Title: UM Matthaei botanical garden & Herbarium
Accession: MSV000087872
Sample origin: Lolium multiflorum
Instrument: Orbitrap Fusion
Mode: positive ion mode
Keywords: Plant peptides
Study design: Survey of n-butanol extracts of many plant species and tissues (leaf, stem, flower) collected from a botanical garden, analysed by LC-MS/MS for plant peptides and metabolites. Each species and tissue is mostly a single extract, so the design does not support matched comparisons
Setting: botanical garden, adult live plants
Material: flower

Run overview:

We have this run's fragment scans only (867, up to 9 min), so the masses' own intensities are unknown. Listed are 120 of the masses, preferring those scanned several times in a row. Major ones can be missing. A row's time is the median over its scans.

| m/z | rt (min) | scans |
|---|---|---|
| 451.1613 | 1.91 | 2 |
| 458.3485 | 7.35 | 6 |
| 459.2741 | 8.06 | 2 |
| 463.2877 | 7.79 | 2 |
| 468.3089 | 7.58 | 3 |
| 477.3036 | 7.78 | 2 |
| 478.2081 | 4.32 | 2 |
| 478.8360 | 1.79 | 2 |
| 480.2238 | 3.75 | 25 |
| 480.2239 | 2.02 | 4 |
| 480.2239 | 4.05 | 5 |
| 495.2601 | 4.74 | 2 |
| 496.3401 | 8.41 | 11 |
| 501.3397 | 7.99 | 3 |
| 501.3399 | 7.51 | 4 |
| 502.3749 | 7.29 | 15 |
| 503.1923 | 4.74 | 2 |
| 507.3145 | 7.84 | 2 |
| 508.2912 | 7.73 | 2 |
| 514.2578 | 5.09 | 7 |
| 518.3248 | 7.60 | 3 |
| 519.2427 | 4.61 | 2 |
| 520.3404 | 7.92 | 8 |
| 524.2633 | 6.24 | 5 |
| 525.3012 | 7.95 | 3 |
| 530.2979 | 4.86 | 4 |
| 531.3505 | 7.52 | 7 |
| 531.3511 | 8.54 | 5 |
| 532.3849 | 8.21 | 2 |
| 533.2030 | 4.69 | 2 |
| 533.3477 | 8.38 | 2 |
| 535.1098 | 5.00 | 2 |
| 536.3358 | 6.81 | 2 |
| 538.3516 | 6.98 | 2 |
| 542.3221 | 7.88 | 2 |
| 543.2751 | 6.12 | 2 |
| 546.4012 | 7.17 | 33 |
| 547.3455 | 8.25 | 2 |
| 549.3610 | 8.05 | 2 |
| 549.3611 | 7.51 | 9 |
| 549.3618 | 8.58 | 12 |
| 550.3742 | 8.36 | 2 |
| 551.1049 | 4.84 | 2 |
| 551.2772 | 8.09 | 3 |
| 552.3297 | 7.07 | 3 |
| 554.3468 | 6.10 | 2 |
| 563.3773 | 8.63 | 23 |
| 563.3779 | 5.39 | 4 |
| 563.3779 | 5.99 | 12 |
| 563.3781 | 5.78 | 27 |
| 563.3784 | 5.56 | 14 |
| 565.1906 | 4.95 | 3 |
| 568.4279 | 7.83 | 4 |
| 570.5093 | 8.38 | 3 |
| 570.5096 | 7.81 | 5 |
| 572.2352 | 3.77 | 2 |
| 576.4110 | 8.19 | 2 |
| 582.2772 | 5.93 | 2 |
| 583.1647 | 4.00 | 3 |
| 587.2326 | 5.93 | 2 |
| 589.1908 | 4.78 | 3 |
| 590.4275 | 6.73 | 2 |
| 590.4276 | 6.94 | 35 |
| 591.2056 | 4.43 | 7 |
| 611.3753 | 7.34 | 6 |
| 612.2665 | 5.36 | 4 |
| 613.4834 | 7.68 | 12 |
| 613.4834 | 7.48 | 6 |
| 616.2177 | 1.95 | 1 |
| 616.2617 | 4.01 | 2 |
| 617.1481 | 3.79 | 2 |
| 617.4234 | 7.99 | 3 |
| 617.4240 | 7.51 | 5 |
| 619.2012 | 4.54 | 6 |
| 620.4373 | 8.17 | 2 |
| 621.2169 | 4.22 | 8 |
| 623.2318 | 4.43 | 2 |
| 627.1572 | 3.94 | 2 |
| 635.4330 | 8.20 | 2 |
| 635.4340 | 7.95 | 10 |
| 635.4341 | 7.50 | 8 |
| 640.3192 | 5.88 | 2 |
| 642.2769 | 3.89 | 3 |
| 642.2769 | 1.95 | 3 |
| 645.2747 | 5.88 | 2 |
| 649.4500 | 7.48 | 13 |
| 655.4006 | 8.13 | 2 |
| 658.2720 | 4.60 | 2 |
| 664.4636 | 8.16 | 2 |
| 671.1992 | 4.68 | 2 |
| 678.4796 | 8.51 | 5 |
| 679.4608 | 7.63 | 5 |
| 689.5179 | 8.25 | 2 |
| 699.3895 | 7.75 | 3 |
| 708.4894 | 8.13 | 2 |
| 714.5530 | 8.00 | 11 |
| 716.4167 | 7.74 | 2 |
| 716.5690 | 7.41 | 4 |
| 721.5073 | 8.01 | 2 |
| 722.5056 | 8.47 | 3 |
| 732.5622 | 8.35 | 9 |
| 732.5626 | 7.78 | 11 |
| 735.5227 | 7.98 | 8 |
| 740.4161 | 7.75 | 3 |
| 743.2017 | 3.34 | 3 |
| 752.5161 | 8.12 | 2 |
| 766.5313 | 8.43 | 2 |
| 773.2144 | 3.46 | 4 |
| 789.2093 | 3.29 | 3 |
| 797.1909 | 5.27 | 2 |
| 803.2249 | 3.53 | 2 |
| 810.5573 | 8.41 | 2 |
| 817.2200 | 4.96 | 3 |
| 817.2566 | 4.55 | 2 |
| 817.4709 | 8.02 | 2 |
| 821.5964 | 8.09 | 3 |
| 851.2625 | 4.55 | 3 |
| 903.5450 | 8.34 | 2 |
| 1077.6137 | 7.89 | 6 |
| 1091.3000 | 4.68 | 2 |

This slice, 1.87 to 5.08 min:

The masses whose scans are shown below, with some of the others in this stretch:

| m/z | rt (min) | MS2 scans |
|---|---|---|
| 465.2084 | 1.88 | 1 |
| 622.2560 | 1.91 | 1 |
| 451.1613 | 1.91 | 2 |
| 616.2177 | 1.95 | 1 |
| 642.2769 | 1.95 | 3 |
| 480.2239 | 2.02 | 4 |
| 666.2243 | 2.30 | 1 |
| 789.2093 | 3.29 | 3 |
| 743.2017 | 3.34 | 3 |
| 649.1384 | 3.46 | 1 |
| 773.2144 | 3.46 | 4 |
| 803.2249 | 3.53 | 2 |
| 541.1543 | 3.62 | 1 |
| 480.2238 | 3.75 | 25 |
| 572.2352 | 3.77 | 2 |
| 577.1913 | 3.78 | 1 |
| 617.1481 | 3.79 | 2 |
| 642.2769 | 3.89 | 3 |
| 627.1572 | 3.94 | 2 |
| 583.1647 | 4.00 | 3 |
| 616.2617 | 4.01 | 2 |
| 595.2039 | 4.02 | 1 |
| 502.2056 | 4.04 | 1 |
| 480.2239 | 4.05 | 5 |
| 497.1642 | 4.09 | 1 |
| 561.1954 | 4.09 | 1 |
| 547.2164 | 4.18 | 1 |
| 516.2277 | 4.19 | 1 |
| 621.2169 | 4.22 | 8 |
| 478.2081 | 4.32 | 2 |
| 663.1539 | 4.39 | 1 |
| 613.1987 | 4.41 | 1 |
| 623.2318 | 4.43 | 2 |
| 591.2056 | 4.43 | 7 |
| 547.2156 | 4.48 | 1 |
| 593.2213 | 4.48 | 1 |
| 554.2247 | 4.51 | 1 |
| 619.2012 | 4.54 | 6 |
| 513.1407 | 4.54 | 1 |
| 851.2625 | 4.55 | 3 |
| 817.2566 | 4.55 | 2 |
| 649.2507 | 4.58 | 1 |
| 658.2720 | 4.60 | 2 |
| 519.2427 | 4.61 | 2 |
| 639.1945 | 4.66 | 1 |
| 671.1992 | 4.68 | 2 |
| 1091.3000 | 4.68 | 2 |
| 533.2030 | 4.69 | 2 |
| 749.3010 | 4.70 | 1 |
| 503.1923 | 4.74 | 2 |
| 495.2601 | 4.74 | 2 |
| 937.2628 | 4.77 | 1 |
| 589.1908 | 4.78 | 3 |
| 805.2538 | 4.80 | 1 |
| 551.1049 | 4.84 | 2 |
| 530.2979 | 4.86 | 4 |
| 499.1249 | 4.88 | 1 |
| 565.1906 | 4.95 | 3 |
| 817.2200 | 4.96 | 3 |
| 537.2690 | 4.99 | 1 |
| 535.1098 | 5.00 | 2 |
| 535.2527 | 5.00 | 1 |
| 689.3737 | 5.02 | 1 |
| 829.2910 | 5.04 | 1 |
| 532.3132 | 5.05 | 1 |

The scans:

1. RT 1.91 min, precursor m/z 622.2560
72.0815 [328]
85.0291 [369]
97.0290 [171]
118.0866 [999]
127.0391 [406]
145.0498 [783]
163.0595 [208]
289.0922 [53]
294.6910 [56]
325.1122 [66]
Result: Low-mass fragments fit 118.0866 C5H12NO2+, 97.0290 C5H5O2+, 85.0291 C4H5O2+, 72.0815 C4H10N+. Ranked ion formulas (unconfirmed): C36H36N3O7+ 0.15. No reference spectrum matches.

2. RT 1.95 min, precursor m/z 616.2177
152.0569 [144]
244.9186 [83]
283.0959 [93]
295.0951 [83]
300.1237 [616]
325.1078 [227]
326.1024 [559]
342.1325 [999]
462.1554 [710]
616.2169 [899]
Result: No formula scored well. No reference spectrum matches.

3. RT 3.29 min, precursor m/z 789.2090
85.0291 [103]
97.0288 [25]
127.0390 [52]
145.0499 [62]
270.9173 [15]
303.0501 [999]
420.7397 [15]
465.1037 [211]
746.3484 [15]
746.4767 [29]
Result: Ion C33H41O22+, likely [M+H]+ of C33H40O22; structure open. Class: Flavonoids.
Annotated peaks: 85.0291 C4H5O2+; 127.0390 C6H7O3+; 145.0499 C6H9O4+; 303.0501 C15H11O7+; 465.1037 C21H21O12+
Structure candidates for C33H40O22 [M+H]+, most likely first: O=c1c(OC2OC(CO)C(O)C(O)C2OC2OC(CO)C(O)C(O)C2O)c(-c2ccc(O)c(O)c2)oc2cc(OC3OC(CO)C(O)C(O)C3O)cc(O)c12 7%; O=c1c(OC2OC(CO)C(O)C(O)C2O)c(-c2ccc(O)c(O)c2)oc2cc(OC3OC(CO)C(OC4OC(CO)C(O)C(O)C4O)C(O)C3O)cc(O)c12 3%; Quercetin 3-sophorotrioside, O=c1c(OC2OC(CO)C(O)C(O)C2OC2OC(CO)C(O)C(O)C2OC2OC(CO)C(O)C(O)C2O)c(-c2ccc(O)c(O)c2)oc2cc(O)cc(O)c12 3%; something else 87%

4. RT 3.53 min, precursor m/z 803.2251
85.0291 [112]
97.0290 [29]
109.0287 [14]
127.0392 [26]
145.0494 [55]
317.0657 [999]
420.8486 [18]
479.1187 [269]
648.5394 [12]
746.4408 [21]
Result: Ion C34H43O22+, likely [M+H]+ of C34H42O22; structure open. Class: Flavonoids.
Annotated peaks: 85.0291 C4H5O2+; 145.0494 C6H9O4+; 317.0657 C16H13O7+; 479.1187 C22H23O12+
Structure candidates for C34H42O22 [M+H]+, most likely first: COc1cc(-c2oc3cc(OC4OC(COC5OC(CO)C(O)C(O)C5O)C(O)C(O)C4O)cc(O)c3c(=O)c2OC2OC(CO)C(O)C(O)C2O)ccc1O 21%; Brassicoside, COc1cc(-c2oc3cc(OC4OC(CO)C(O)C(O)C4O)cc(O)c3c(=O)c2OC2OC(CO)C(O)C(O)C2OC2OC(CO)C(O)C(O)C2O)ccc1O 5%; COc1cc(-c2oc3cc(OC4OC(CO)C(O)C(O)C4OC4OC(CO)C(O)C(O)C4O)cc(O)c3c(=O)c2OC2OC(CO)C(O)C(O)C2O)ccc1O (in silico) 5%; Isorhamnetin 3-gentiobioside-7-glucoside, COc1cc(-c2oc3cc(OC4OC(CO)C(O)C(O)C4O)cc(O)c3c(=O)c2OC2OC(COC3OC(CO)C(O)C(O)C3O)C(O)C(O)C2O)ccc1O 4%; something else 65%

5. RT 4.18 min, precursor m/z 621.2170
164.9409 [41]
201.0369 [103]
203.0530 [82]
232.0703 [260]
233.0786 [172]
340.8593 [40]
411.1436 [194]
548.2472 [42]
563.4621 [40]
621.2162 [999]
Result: The ion is C28H38NaO14+. A better scan would help confirm this.
Annotated peaks: 201.0369 C6H10NaO6+; 203.0530 C6H12NaO6+; 233.0786 C11H14NaO4+; 411.1436 C21H24NaO7+; 621.2162 precursor

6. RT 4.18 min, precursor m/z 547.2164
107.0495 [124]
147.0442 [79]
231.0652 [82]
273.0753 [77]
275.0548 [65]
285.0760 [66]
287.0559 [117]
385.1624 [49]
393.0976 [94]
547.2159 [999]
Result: Best ion formula, uncertain: C26H36NaO11+. A better scan would help confirm this.
Annotated peaks: 107.0495 C7H7O+; 147.0442 C9H7O2+; 273.0753 C13H14NaO5+; 275.0548 C12H12NaO6+; 285.0760 C16H13O5+; 287.0559 C15H11O6+; 385.1624 C20H26NaO6+ (C6H10O5 lost); 547.2159 precursor

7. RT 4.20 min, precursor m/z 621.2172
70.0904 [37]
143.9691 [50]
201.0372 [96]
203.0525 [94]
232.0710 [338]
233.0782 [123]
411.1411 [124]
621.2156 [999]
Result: The ion is C28H38NaO14+. A better scan would help confirm this.
Annotated peaks: 143.9691 C4O6+•; 201.0372 C6H10NaO6+; 232.0710 C11H13NaO4+•; 621.2156 precursor

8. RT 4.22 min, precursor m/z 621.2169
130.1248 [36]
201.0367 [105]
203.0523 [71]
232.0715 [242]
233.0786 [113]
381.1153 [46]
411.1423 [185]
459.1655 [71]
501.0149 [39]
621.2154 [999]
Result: The ion is C28H38NaO14+. A better scan would help confirm this.
Annotated peaks: 232.0715 C11H13NaO4+•; 233.0786 C11H14NaO4+; 411.1423 C21H24NaO7+; 459.1655 C22H28NaO9+ (C6H10O5 lost); 621.2154 precursor

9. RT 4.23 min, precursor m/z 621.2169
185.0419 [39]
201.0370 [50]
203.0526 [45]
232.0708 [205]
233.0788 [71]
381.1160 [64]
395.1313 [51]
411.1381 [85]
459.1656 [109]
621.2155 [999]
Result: Tentatively COc1cc(C(O)C(COC2OC(CO)C(O)C(O)C2O)Oc2c(OC)cc(C=CCO)cc2OC)cc(OC)c1O or a related isomer (C28H38O14, [M+Na]+).
Annotated peaks: 201.0370 C6H10NaO6+; 232.0708 C11H13NaO4+•; 233.0788 C11H14NaO4+; 381.1160 C16H22NaO9+; 459.1656 C22H28NaO9+ (C6H10O5 lost); 621.2155 precursor

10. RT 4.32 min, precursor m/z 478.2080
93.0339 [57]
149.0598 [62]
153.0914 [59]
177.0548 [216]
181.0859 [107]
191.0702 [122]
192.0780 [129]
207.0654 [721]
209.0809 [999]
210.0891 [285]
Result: Best ion formula, uncertain: C24H32NO9+.
Annotated peaks: 93.0339 C6H5O+; 149.0598 C9H9O2+; 153.0914 C9H13O2+; 177.0548 C10H9O3+; 181.0859 C10H13O3+; 191.0702 C11H11O3+; 192.0780 C11H12O3+•; 207.0654 C11H11O4+; 209.0809 C11H13O4+; 210.0891 C11H14O4+•

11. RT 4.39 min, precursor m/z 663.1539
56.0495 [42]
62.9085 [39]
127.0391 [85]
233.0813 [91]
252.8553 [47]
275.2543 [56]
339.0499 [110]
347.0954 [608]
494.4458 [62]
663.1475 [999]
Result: Precursor loses C12H20O10 to 339.0499. Low-mass fragments fit 56.0495 C3H6N+. No formula scored well. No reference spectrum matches.

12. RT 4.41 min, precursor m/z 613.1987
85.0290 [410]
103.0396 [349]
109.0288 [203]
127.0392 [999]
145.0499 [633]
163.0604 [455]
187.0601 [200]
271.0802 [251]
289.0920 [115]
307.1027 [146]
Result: Ion C24H37O18+, likely [M+H]+ of C24H36O18; structure open.
Annotated peaks: 85.0290 C4H5O2+; 103.0396 C4H7O3+; 109.0288 C6H5O2+; 127.0392 C6H7O3+; 145.0499 C6H9O4+; 163.0604 C6H11O5+; 187.0601 C8H11O5+; 289.0920 C12H17O8+; 307.1027 C12H19O9+

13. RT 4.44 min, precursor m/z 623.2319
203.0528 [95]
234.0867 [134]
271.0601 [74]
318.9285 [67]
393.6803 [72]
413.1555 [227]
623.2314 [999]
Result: The ion is C28H40NaO14+. A better scan would help confirm this.

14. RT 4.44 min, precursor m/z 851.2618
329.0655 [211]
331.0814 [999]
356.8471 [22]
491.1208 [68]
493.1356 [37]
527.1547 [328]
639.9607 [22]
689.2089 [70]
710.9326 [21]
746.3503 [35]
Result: Ion C39H47O21+, likely [M+H]+ of C39H46O21; structure open.

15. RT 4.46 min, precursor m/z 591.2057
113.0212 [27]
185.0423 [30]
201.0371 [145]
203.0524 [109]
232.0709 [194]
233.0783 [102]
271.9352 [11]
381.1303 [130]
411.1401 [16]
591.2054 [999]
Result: Ion C27H36NaO13+, likely [M+Na]+ of C27H36O13; structure open. A better scan would help confirm this.
Annotated peaks: 113.0212 C3H6NaO3+; 185.0423 C6H10NaO5+; 201.0371 C6H10NaO6+; 232.0709 C11H13NaO4+•; 591.2054 precursor
Structure candidates for C27H36O13 [M+Na]+, most likely first: Guaiacylglycerol beta-sinapyl ether 7-O-glucoside, COc1cc(C(OC2OC(CO)C(O)C(O)C2O)C(CO)Oc2c(OC)cc(C=CCO)cc2OC)ccc1O 24%; Citrusin B, COc1cc(C(O)C(CO)Oc2c(OC)cc(C=CCO)cc2OC)ccc1OC1OC(CO)C(O)C(O)C1O 17%; something else 59%

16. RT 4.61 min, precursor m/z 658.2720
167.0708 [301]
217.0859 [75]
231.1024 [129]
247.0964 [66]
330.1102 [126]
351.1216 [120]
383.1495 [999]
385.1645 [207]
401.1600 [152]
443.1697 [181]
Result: Ion C30H44NO15+, likely [M+NH4]+ of C30H40O15; structure open. Some main peaks are unassigned, so the spectrum may be mixed.

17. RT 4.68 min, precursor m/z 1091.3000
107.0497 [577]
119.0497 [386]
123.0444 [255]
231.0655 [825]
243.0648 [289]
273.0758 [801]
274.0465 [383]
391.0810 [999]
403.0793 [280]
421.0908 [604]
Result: Low-mass fragments fit 123.0444 C7H7O2+, 107.0497 C7H7O+. No formula scored well. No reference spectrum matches.

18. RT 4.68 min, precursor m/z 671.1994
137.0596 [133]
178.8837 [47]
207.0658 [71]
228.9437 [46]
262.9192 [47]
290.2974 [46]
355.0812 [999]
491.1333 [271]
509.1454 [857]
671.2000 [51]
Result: The ion is C33H35O15+.

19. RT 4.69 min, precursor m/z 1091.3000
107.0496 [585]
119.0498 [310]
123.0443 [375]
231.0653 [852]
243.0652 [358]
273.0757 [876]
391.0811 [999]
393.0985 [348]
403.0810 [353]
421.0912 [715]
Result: Low-mass fragments fit 107.0496 C7H7O+. No formula scored well. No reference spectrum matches.

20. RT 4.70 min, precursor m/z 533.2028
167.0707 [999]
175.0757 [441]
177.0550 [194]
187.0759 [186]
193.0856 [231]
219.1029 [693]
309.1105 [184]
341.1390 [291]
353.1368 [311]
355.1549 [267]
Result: Best ion formula, uncertain: C27H33O11+.
Annotated peaks: 167.0707 C9H11O3+; 175.0757 C11H11O2+; 177.0550 C10H9O3+; 187.0759 C12H11O2+; 219.1029 C13H15O3+; 341.1390 C20H21O5+ (C7H12O6 lost); 355.1549 C21H23O5+ (C6H10O6 lost)
Structure candidates for C27H34O12 [M+H-H2O]+, most likely first: Eucommin A, COc1cc(C2OCC3C(c4cc(OC)c(OC5OC(CO)C(O)C(O)C5O)c(OC)c4)OCC23)ccc1O 10%; something else 90%

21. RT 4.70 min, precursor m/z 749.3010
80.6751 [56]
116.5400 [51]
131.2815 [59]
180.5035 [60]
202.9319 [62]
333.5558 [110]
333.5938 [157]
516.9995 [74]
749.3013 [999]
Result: The ion is C37H49O16+. Another ion of the same compound would help confirm this.

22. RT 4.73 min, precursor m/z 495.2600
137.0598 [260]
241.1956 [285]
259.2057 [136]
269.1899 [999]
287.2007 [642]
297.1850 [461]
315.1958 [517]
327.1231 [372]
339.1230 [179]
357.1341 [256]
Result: The ion is C26H39O9+. A better scan would help confirm this.

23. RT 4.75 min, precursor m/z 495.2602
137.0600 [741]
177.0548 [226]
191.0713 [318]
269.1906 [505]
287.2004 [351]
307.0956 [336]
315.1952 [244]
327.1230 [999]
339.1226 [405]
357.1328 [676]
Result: The ion is C26H39O9+. A better scan would help confirm this.

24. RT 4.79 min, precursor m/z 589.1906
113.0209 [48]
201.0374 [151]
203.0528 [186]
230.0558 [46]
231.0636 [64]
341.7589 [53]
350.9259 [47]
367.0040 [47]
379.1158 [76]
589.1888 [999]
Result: Ion C27H34NaO13+, likely [M+Na]+ of C27H34O13; structure open.
Annotated peaks: 113.0209 C3H6NaO3+; 201.0374 C6H10NaO6+; 203.0528 C6H12NaO6+; 230.0558 C11H11NaO4+•; 231.0636 C11H12NaO4+; 379.1158 C20H20NaO6+; 589.1888 precursor

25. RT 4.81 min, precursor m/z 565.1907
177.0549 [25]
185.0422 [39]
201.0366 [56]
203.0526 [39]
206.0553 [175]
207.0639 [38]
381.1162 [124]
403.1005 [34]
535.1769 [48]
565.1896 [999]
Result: Best ion formula, uncertain: C25H34NaO13+.
Annotated peaks: 177.0549 C10H9O3+; 185.0422 C6H10NaO5+; 206.0553 C9H11NaO4+•; 207.0639 C9H12NaO4+; 381.1162 C16H22NaO9+ (C9H12O4 lost); 403.1005 C18H20NaO9+ (C7H14O4 lost); 565.1896 precursor
Structure candidates for C25H34O13 [M+Na]+, most likely first: COc1cc(C(O)C(CO)Oc2c(OC)cc(CO)cc2OC)ccc1OC1OC(CO)C(O)C(O)C1O 13%; COc1cc(COC2OC(CO)C(O)C(O)C2O)ccc1OC(CO)C(O)c1cc(OC)c(O)c(OC)c1 (in silico) 3%; something else 84%

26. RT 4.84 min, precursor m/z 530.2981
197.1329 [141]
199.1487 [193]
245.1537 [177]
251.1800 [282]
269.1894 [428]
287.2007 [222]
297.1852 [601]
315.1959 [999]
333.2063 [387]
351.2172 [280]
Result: Ion C26H44NO10+, likely [M+NH4]+ of C26H40O10; structure open.
Annotated peaks: 197.1329 C15H17+; 199.1487 C15H19+; 251.1800 C19H23+; 287.2007 C19H27O2+; 333.2063 C20H29O4+ (C6H15NO6 lost); 351.2172 C20H31O5+ (C6H13NO5 lost)

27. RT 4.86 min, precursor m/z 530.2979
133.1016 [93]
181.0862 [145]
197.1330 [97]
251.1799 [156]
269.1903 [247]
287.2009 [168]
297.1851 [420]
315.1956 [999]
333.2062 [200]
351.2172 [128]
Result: Ion C26H44NO10+, likely [M+NH4]+ of C26H40O10; structure open. Some main peaks are unassigned, so the spectrum may be mixed.

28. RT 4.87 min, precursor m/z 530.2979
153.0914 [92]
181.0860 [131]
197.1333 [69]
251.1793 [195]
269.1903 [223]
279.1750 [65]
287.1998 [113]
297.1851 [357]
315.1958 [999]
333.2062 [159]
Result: Ion C26H44NO10+, likely [M+NH4]+ of C26H40O10; structure open. Some main peaks are unassigned, so the spectrum may be mixed.

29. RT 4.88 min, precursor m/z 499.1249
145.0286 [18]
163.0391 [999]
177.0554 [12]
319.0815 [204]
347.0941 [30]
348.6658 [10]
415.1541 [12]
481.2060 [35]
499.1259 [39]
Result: Best ion formula, uncertain: C25H23O11+.
Annotated peaks: 163.0391 C9H7O3+; 319.0815 C16H15O7+ (C9H8O4 lost); 499.1259 precursor
Structure candidates, most likely first: Cynarin, O=C(C=Cc1ccc(O)c(O)c1)OC1CC(OC(=O)C=Cc2ccc(O)c(O)c2)(C(=O)O)CC(O)C1O as [M+H-H2O]+ 12%; Isochlorogenic acid A, O=C(C=Cc1ccc(O)c(O)c1)OC1CC(O)(C(=O)O)CC(OC(=O)C=Cc2ccc(O)c(O)c2)C1O as [M+H-H2O]+ 8%; 3,4-Dicaffeoyl-1,5-quinolactone, O=C(C=Cc1ccc(O)c(O)c1)OC1CC2(O)CC(OC2=O)C1OC(=O)C=Cc1ccc(O)c(O)c1 as [M+H]+ 7%; O=C(C=Cc1ccc(O)c(O)c1)OC1CC2(O)CC(OC(=O)C=Cc3ccc(O)c(O)c3)C1OC2=O as [M+H]+ 6%; 3,4-di-O-caffeoylquinic acid, O=C(C=Cc1ccc(O)c(O)c1)OC1CC(O)(C(=O)O)CC(O)C1OC(=O)C=Cc1ccc(O)c(O)c1 as [M+H-H2O]+ 5%; something else 62%

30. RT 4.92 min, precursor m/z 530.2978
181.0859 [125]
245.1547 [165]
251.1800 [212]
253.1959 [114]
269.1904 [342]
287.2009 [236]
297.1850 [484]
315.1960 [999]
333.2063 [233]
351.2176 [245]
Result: Ion C26H44NO10+, likely [M+NH4]+ of C26H40O10; structure open.
Annotated peaks: 181.0859 C10H13O3+; 245.1547 C16H21O2+; 251.1800 C19H23+; 253.1959 C19H25+; 269.1904 C19H25O+; 287.2009 C19H27O2+; 333.2063 C20H29O4+ (C6H15NO6 lost); 351.2176 C20H31O5+ (C6H13NO5 lost)

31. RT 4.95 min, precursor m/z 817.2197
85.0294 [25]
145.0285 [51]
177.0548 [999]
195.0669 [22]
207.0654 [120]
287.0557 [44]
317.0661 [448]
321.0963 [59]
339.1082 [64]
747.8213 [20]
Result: Tentatively COc1cc(C=CC(=O)OCC2OC(OC3C(Oc4c(-c5ccc(O)c(OC)c5)oc5cc(O)cc(O)c5c4=O)OC(CO)C(O)C3O)C(O)C(O)C2O)ccc1O or a related isomer (C38H40O20, [M+H]+). Class: Flavonoids.
Annotated peaks: 145.0285 C9H5O2+; 177.0548 C10H9O3+; 207.0654 C11H11O4+; 287.0557 C15H11O6+; 317.0661 C16H13O7+; 339.1082 C16H19O8+
Structure candidates for C38H40O20 [M+H]+, most likely first: COc1cc(C=CC(=O)OCC2OC(OC3C(Oc4c(-c5ccc(O)c(OC)c5)oc5cc(O)cc(O)c5c4=O)OC(CO)C(O)C3O)C(O)C(O)C2O)ccc1O 17%; COc1cc(C=CC(=O)OCC2OC(Oc3c(-c4ccc(O)c(OC)c4)oc4cc(O)cc(O)c4c3=O)C(OC3OC(CO)C(O)C(O)C3O)C(O)C2O)ccc1O (in silico) 3%; COc1cc(C=CC(=O)OCC2OC(Oc3c(-c4ccc(O)c(OC)c4)oc4cc(OC5OC(CO)C(O)C(O)C5O)cc(O)c4c3=O)C(O)C(O)C2O)ccc1O (in silico) 3%; something else 77%

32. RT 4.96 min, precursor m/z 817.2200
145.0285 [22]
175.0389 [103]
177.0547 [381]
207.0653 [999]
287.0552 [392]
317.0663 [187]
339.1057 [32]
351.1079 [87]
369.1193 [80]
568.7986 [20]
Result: Tentatively COc1cc(C=CC(=O)OCC2OC(Oc3cc(O)c4c(=O)c(OC5OC(CO)C(O)C(O)C5O)c(-c5ccc(O)cc5)oc4c3)C(O)C(O)C2O)cc(OC)c1O or a related isomer (C38H40O20, [M+H]+). Class: Flavonoids.
Annotated peaks: 175.0389 C10H7O3+; 177.0547 C10H9O3+; 207.0653 C11H11O4+; 287.0552 C15H11O6+; 317.0663 C16H13O7+; 351.1079 C17H19O8+; 369.1193 C17H21O9+
Structure candidates for C38H40O20 [M+H]+, most likely first: COc1cc(C=CC(=O)OCC2OC(Oc3cc(O)c4c(=O)c(OC5OC(CO)C(O)C(O)C5O)c(-c5ccc(O)cc5)oc4c3)C(O)C(O)C2O)cc(OC)c1O 24%; COc1cc(C=CC(=O)OCC2OC(Oc3ccc(-c4oc5cc(O)cc(O)c5c(=O)c4OC4OC(CO)C(O)C(O)C4O)cc3)C(O)C(O)C2O)cc(OC)c1O 13%; COc1cc(C=CC(=O)OC2C(COC3OC(CO)C(O)C(O)C3O)OC(Oc3cc4c(O)cc(=O)cc-4oc3-c3ccc(O)c(O)c3)C(O)C2O)cc(OC)c1O 10%; COc1cc(C=CC(=O)OCC2OC(Oc3c(-c4ccc(O)cc4)oc4cc(OC5OC(CO)C(O)C(O)C5O)cc(O)c4c3=O)C(O)C(O)C2O)cc(OC)c1O 9%; COc1cc(C=CC(=O)OC2C(Oc3c(-c4ccc(OC5OC(CO)C(O)C(O)C5O)cc4)oc4cc(O)cc(O)c4c3=O)OC(CO)C(O)C2O)cc(OC)c1O 5%; something else 39%

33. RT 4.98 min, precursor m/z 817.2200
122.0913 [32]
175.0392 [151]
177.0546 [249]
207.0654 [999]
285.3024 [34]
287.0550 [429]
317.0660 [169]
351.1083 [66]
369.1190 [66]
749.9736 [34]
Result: Tentatively COc1cc(C=CC(=O)OCC2OC(Oc3cc(O)c4c(=O)c(OC5OC(CO)C(O)C(O)C5O)c(-c5ccc(O)cc5)oc4c3)C(O)C(O)C2O)cc(OC)c1O or a related isomer (C38H40O20, [M+H]+). Class: Flavonoids.
Annotated peaks: 175.0392 C10H7O3+; 177.0546 C10H9O3+; 207.0654 C11H11O4+; 317.0660 C16H13O7+; 351.1083 C17H19O8+; 369.1190 C17H21O9+
Structure candidates for C38H40O20 [M+H]+, most likely first: COc1cc(C=CC(=O)OCC2OC(Oc3cc(O)c4c(=O)c(OC5OC(CO)C(O)C(O)C5O)c(-c5ccc(O)cc5)oc4c3)C(O)C(O)C2O)cc(OC)c1O 24%; COc1cc(C=CC(=O)OCC2OC(Oc3ccc(-c4oc5cc(O)cc(O)c5c(=O)c4OC4OC(CO)C(O)C(O)C4O)cc3)C(O)C(O)C2O)cc(OC)c1O 13%; COc1cc(C=CC(=O)OC2C(COC3OC(CO)C(O)C(O)C3O)OC(Oc3cc4c(O)cc(=O)cc-4oc3-c3ccc(O)c(O)c3)C(O)C2O)cc(OC)c1O 10%; COc1cc(C=CC(=O)OCC2OC(Oc3c(-c4ccc(O)cc4)oc4cc(OC5OC(CO)C(O)C(O)C5O)cc(O)c4c3=O)C(O)C(O)C2O)cc(OC)c1O 9%; COc1cc(C=CC(=O)OC2C(Oc3c(-c4ccc(OC5OC(CO)C(O)C(O)C5O)cc4)oc4cc(O)cc(O)c4c3=O)OC(CO)C(O)C2O)cc(OC)c1O 5%; something else 39%

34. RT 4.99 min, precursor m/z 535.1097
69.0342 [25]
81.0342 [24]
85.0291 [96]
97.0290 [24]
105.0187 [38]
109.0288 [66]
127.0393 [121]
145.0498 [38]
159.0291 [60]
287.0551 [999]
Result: [M+H]+ of C24H22O14; probably UNII-Y21Y84KXUM, O=C(O)CC(=O)OCC1OC(Oc2c(-c3ccc(O)cc3)oc3cc(O)cc(O)c3c2=O)C(O)C(O)C1O or a near isomer. Class: Flavonoids.
Annotated peaks: 85.0291 C4H5O2+; 109.0288 C6H5O2+; 127.0393 C6H7O3+; 159.0291 C6H7O5+; 287.0551 C15H11O6+

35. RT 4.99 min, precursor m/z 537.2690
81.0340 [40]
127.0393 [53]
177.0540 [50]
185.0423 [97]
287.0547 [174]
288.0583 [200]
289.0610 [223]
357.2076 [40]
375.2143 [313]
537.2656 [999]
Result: Precursor loses C6H12O6 to 357.2076. Low-mass fragments fit 127.0393 C6H7O3+, 81.0340 C5H5O+. No formula scored well. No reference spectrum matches.

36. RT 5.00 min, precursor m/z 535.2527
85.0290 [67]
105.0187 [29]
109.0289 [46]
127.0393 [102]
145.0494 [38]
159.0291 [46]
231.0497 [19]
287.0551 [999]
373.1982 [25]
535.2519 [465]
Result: Low-mass fragments fit 127.0393 C6H7O3+, 85.0290 C4H5O2+. No formula scored well. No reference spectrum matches.

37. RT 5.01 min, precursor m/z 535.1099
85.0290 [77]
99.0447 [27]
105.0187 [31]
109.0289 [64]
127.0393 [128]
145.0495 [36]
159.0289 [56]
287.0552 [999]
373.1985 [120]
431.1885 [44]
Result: [M+H]+ of C24H22O14; probably UNII-Y21Y84KXUM, O=C(O)CC(=O)OCC1OC(Oc2c(-c3ccc(O)cc3)oc3cc(O)cc(O)c3c2=O)C(O)C(O)C1O or a near isomer. Class: Flavonoids.
Annotated peaks: 85.0290 C4H5O2+; 109.0289 C6H5O2+; 127.0393 C6H7O3+; 159.0289 C6H7O5+; 287.0552 C15H11O6+

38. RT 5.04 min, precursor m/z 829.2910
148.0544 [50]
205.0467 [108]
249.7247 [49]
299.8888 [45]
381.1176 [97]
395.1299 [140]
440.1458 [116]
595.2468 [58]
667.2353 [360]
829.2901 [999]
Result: The ion is C39H50NaO18+. A better scan would help confirm this.

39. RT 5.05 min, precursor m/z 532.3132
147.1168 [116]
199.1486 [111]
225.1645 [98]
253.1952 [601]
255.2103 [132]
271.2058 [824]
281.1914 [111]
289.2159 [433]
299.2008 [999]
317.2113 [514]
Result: Ion C26H46NO10+, likely [M+NH4]+ of C26H42O10; structure open.

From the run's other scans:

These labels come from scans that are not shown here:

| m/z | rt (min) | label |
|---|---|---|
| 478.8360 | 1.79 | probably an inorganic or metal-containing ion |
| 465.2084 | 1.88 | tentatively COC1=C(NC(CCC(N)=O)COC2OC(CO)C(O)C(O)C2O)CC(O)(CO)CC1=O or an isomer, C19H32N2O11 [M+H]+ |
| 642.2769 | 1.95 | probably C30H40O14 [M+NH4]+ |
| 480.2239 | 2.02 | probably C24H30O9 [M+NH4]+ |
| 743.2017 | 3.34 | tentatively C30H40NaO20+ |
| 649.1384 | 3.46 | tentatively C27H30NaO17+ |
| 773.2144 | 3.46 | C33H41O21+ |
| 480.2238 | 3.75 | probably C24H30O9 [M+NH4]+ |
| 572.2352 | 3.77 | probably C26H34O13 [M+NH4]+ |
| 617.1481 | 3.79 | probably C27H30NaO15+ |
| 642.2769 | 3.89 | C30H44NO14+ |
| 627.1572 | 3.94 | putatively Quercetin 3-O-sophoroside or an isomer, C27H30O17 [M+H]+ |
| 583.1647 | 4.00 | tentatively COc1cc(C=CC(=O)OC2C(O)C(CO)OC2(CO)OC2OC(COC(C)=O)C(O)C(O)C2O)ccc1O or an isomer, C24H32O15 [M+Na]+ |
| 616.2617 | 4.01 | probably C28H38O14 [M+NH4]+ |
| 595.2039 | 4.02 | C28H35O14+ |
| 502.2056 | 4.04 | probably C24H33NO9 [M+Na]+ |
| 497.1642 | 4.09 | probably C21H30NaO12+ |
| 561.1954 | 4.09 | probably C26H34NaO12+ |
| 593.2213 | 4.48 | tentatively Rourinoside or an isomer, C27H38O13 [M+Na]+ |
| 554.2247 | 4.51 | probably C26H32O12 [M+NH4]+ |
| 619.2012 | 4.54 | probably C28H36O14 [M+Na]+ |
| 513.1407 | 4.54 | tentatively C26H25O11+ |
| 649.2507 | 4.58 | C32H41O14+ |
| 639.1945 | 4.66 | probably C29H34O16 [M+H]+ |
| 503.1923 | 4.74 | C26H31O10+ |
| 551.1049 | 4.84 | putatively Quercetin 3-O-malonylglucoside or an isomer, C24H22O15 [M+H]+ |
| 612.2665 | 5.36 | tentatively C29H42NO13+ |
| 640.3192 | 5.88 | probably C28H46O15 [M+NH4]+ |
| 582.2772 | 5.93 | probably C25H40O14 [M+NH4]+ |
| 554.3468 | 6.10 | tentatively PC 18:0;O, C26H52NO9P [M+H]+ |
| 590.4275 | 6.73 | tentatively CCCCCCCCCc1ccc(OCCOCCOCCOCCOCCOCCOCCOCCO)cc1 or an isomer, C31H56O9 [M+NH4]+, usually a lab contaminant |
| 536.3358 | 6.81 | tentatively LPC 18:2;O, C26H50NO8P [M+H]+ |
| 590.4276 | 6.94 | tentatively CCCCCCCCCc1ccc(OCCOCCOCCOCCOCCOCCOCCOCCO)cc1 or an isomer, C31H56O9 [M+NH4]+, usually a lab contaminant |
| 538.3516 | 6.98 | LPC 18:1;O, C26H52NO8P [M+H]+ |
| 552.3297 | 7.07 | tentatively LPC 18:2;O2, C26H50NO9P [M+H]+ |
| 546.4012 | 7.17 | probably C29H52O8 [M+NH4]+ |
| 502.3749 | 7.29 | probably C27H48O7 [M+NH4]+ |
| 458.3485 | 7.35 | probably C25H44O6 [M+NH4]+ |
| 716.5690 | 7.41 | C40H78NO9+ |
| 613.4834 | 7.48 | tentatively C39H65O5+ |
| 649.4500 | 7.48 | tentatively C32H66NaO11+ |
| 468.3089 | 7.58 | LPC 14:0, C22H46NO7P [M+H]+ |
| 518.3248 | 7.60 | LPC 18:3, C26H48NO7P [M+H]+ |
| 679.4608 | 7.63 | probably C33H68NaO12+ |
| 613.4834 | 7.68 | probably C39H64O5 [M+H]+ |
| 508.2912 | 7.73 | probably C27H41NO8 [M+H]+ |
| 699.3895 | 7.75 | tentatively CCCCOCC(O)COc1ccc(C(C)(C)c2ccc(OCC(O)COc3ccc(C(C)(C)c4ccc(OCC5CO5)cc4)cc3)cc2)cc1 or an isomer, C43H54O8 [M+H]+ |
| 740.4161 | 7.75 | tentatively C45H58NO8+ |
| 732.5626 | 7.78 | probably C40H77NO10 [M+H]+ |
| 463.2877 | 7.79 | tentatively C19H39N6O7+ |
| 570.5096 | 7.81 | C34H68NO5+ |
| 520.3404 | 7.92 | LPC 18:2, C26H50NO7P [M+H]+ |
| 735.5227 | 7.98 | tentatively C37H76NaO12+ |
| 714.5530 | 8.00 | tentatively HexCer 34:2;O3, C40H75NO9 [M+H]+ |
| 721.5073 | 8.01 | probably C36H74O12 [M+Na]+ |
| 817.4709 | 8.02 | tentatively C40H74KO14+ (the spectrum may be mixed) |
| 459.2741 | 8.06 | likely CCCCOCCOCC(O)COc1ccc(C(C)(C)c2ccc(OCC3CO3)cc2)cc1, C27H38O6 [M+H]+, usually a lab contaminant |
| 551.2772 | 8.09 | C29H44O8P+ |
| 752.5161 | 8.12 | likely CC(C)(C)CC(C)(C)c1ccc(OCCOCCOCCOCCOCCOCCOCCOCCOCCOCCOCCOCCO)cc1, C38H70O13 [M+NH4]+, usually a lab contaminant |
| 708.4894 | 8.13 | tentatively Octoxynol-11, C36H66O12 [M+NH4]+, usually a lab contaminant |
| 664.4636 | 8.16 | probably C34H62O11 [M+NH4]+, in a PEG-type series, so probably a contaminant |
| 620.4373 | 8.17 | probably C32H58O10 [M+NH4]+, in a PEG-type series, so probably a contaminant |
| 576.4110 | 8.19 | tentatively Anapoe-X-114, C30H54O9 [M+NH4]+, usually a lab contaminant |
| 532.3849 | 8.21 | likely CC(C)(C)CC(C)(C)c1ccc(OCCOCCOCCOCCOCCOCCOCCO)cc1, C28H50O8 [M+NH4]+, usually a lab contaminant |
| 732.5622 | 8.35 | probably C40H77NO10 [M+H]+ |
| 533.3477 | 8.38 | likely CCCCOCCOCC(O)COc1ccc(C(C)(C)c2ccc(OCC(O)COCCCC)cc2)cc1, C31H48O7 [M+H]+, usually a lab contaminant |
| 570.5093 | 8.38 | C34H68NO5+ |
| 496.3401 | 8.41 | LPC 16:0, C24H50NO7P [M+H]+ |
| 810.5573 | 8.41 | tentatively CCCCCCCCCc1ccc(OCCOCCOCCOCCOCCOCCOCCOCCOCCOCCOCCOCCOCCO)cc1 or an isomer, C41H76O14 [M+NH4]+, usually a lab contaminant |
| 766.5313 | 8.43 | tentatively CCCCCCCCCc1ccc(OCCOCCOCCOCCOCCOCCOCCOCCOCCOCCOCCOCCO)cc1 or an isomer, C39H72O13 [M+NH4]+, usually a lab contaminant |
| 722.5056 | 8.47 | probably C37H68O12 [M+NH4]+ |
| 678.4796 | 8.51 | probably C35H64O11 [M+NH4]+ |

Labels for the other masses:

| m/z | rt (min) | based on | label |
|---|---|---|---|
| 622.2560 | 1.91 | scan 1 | not assigned |
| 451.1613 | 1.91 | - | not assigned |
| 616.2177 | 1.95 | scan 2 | not assigned |
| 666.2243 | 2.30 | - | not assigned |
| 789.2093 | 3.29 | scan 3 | probably C33H40O22 [M+H]+ |
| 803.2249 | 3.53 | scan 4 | probably C34H42O22 [M+H]+ |
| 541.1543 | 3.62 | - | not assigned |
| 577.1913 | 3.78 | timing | probably [M+Na]+ of the molecule that gives 572.2352 (C26H34O13) |
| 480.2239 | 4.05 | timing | probably [M+H]+ of the molecule that gives 502.2056 (C24H33NO9) |
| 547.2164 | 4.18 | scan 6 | tentatively C26H36NaO11+ |
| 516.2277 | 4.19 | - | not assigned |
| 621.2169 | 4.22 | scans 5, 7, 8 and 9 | tentatively COc1cc(C(O)C(COC2OC(CO)C(O)C(O)C2O)Oc2c(OC)cc(C=CCO)cc2OC)cc(OC)c1O or an isomer, C28H38O14 [M+Na]+ |
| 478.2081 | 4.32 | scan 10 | tentatively C24H32NO9+ |
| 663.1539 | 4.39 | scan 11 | not assigned |
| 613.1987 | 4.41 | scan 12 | probably C24H36O18 [M+H]+ |
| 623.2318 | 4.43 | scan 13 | probably C28H40NaO14+ |
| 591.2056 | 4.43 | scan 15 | probably C27H36O13 [M+Na]+ |
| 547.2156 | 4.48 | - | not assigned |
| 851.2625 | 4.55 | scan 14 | probably C39H46O21 [M+H]+ |
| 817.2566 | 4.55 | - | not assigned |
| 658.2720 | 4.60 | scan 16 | probably C30H40O15 [M+NH4]+ (the spectrum may be mixed) |
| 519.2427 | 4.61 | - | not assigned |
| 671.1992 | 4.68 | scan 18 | probably C33H35O15+ |
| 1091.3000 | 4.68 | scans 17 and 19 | not assigned |
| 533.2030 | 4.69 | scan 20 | tentatively C27H33O11+ |
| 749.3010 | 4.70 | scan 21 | probably C37H49O16+ |
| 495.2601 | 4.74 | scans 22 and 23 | probably C26H39O9+ |
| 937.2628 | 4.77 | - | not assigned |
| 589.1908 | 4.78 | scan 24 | probably C27H34O13 [M+Na]+ |
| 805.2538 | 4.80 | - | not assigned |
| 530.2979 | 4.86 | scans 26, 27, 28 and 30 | probably C26H40O10 [M+NH4]+ |
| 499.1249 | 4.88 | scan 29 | tentatively C25H23O11+ |
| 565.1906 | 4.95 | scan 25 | tentatively C25H34NaO13+ |
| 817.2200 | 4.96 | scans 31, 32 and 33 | tentatively COc1cc(C=CC(=O)OCC2OC(OC3C(Oc4c(-c5ccc(O)c(OC)c5)oc5cc(O)cc(O)c5c4=O)OC(CO)C(O)C3O)C(O)C(O)C2O)ccc1O or an isomer, C38H40O20 [M+H]+ |
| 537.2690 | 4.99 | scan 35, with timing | probably [M+Na]+ of the molecule that gives 532.3132 (C26H42O10) |
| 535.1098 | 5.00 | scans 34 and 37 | likely UNII-Y21Y84KXUM or an isomer, C24H22O14 [M+H]+ |
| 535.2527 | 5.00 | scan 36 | not assigned |
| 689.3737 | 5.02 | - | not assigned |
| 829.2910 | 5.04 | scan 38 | probably C39H50NaO18+ |
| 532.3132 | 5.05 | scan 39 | probably C26H42O10 [M+NH4]+ |
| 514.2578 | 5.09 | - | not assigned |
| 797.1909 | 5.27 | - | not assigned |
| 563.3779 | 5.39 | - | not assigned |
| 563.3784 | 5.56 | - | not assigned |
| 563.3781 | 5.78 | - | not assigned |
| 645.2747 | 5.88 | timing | probably [M+Na]+ of the molecule that gives 640.3192 (C28H46O15) |
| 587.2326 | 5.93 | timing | probably [M+Na]+ of the molecule that gives 582.2772 (C25H40O14) |
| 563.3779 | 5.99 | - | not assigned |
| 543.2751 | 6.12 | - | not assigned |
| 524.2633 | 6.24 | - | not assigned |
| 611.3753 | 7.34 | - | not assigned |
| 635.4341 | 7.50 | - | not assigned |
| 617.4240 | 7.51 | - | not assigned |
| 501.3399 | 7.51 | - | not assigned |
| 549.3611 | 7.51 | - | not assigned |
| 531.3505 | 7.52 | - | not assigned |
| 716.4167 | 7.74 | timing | probably [M+NH4]+ of the molecule that gives 699.3895 (C43H54O8) |
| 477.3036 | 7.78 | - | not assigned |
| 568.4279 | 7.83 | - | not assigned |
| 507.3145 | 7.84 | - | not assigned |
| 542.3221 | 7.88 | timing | probably [M+Na]+ of the molecule that gives 520.3404 (LPC 18:2) |
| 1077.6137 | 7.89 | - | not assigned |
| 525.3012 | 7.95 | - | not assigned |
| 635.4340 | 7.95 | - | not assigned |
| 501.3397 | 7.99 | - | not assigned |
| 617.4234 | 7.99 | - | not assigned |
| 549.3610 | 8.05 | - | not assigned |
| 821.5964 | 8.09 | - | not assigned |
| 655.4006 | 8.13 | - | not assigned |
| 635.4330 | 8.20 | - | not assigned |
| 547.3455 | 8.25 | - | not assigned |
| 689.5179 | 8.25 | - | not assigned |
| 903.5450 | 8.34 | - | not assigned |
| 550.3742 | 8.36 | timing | probably [M+NH4]+ of the molecule that gives 533.3477 (C31H48O7), usually a lab contaminant |
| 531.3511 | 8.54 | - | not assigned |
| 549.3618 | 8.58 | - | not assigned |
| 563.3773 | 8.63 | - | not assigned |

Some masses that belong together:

- At 3.77 min, 2 masses probably come from one molecule, C26H34O13: 572.2352 [M+NH4]+ and 577.1913 [M+Na]+.
- At 4.04 min, 2 masses probably come from one molecule, C24H33NO9: 502.2056 [M+Na]+ and 480.2239 [M+H]+.
- At 5.05 min, 2 masses probably come from one molecule, C26H42O10: 532.3132 [M+NH4]+ and 537.2690 [M+Na]+.
- At 5.88 min, 2 masses probably come from one molecule, C28H46O15: 640.3192 [M+NH4]+ and 645.2747 [M+Na]+.
- At 5.93 min, 2 masses probably come from one molecule, C25H40O14: 582.2772 [M+NH4]+ and 587.2326 [M+Na]+.
- At 7.75 min, 2 masses probably come from one molecule, tentatively CCCCOCC(O)COc1ccc(C(C)(C)c2ccc(OCC(O)COc3ccc(C(C)(C)c4ccc(OCC5CO5)cc4)cc3)cc2)cc1 or an isomer (C43H54O8): 699.3895 [M+H]+ and 716.4167 [M+NH4]+.
- At 7.92 min, 2 masses probably come from one molecule, LPC 18:2 (C26H50NO7P): 520.3404 [M+H]+ and 542.3221 [M+Na]+.
- At 8.38 min, 2 masses probably come from one molecule, likely CCCCOCCOCC(O)COc1ccc(C(C)(C)c2ccc(OCC(O)COCCCC)cc2)cc1 (C31H48O7), usually a lab contaminant: 533.3477 [M+H]+ and 550.3742 [M+NH4]+.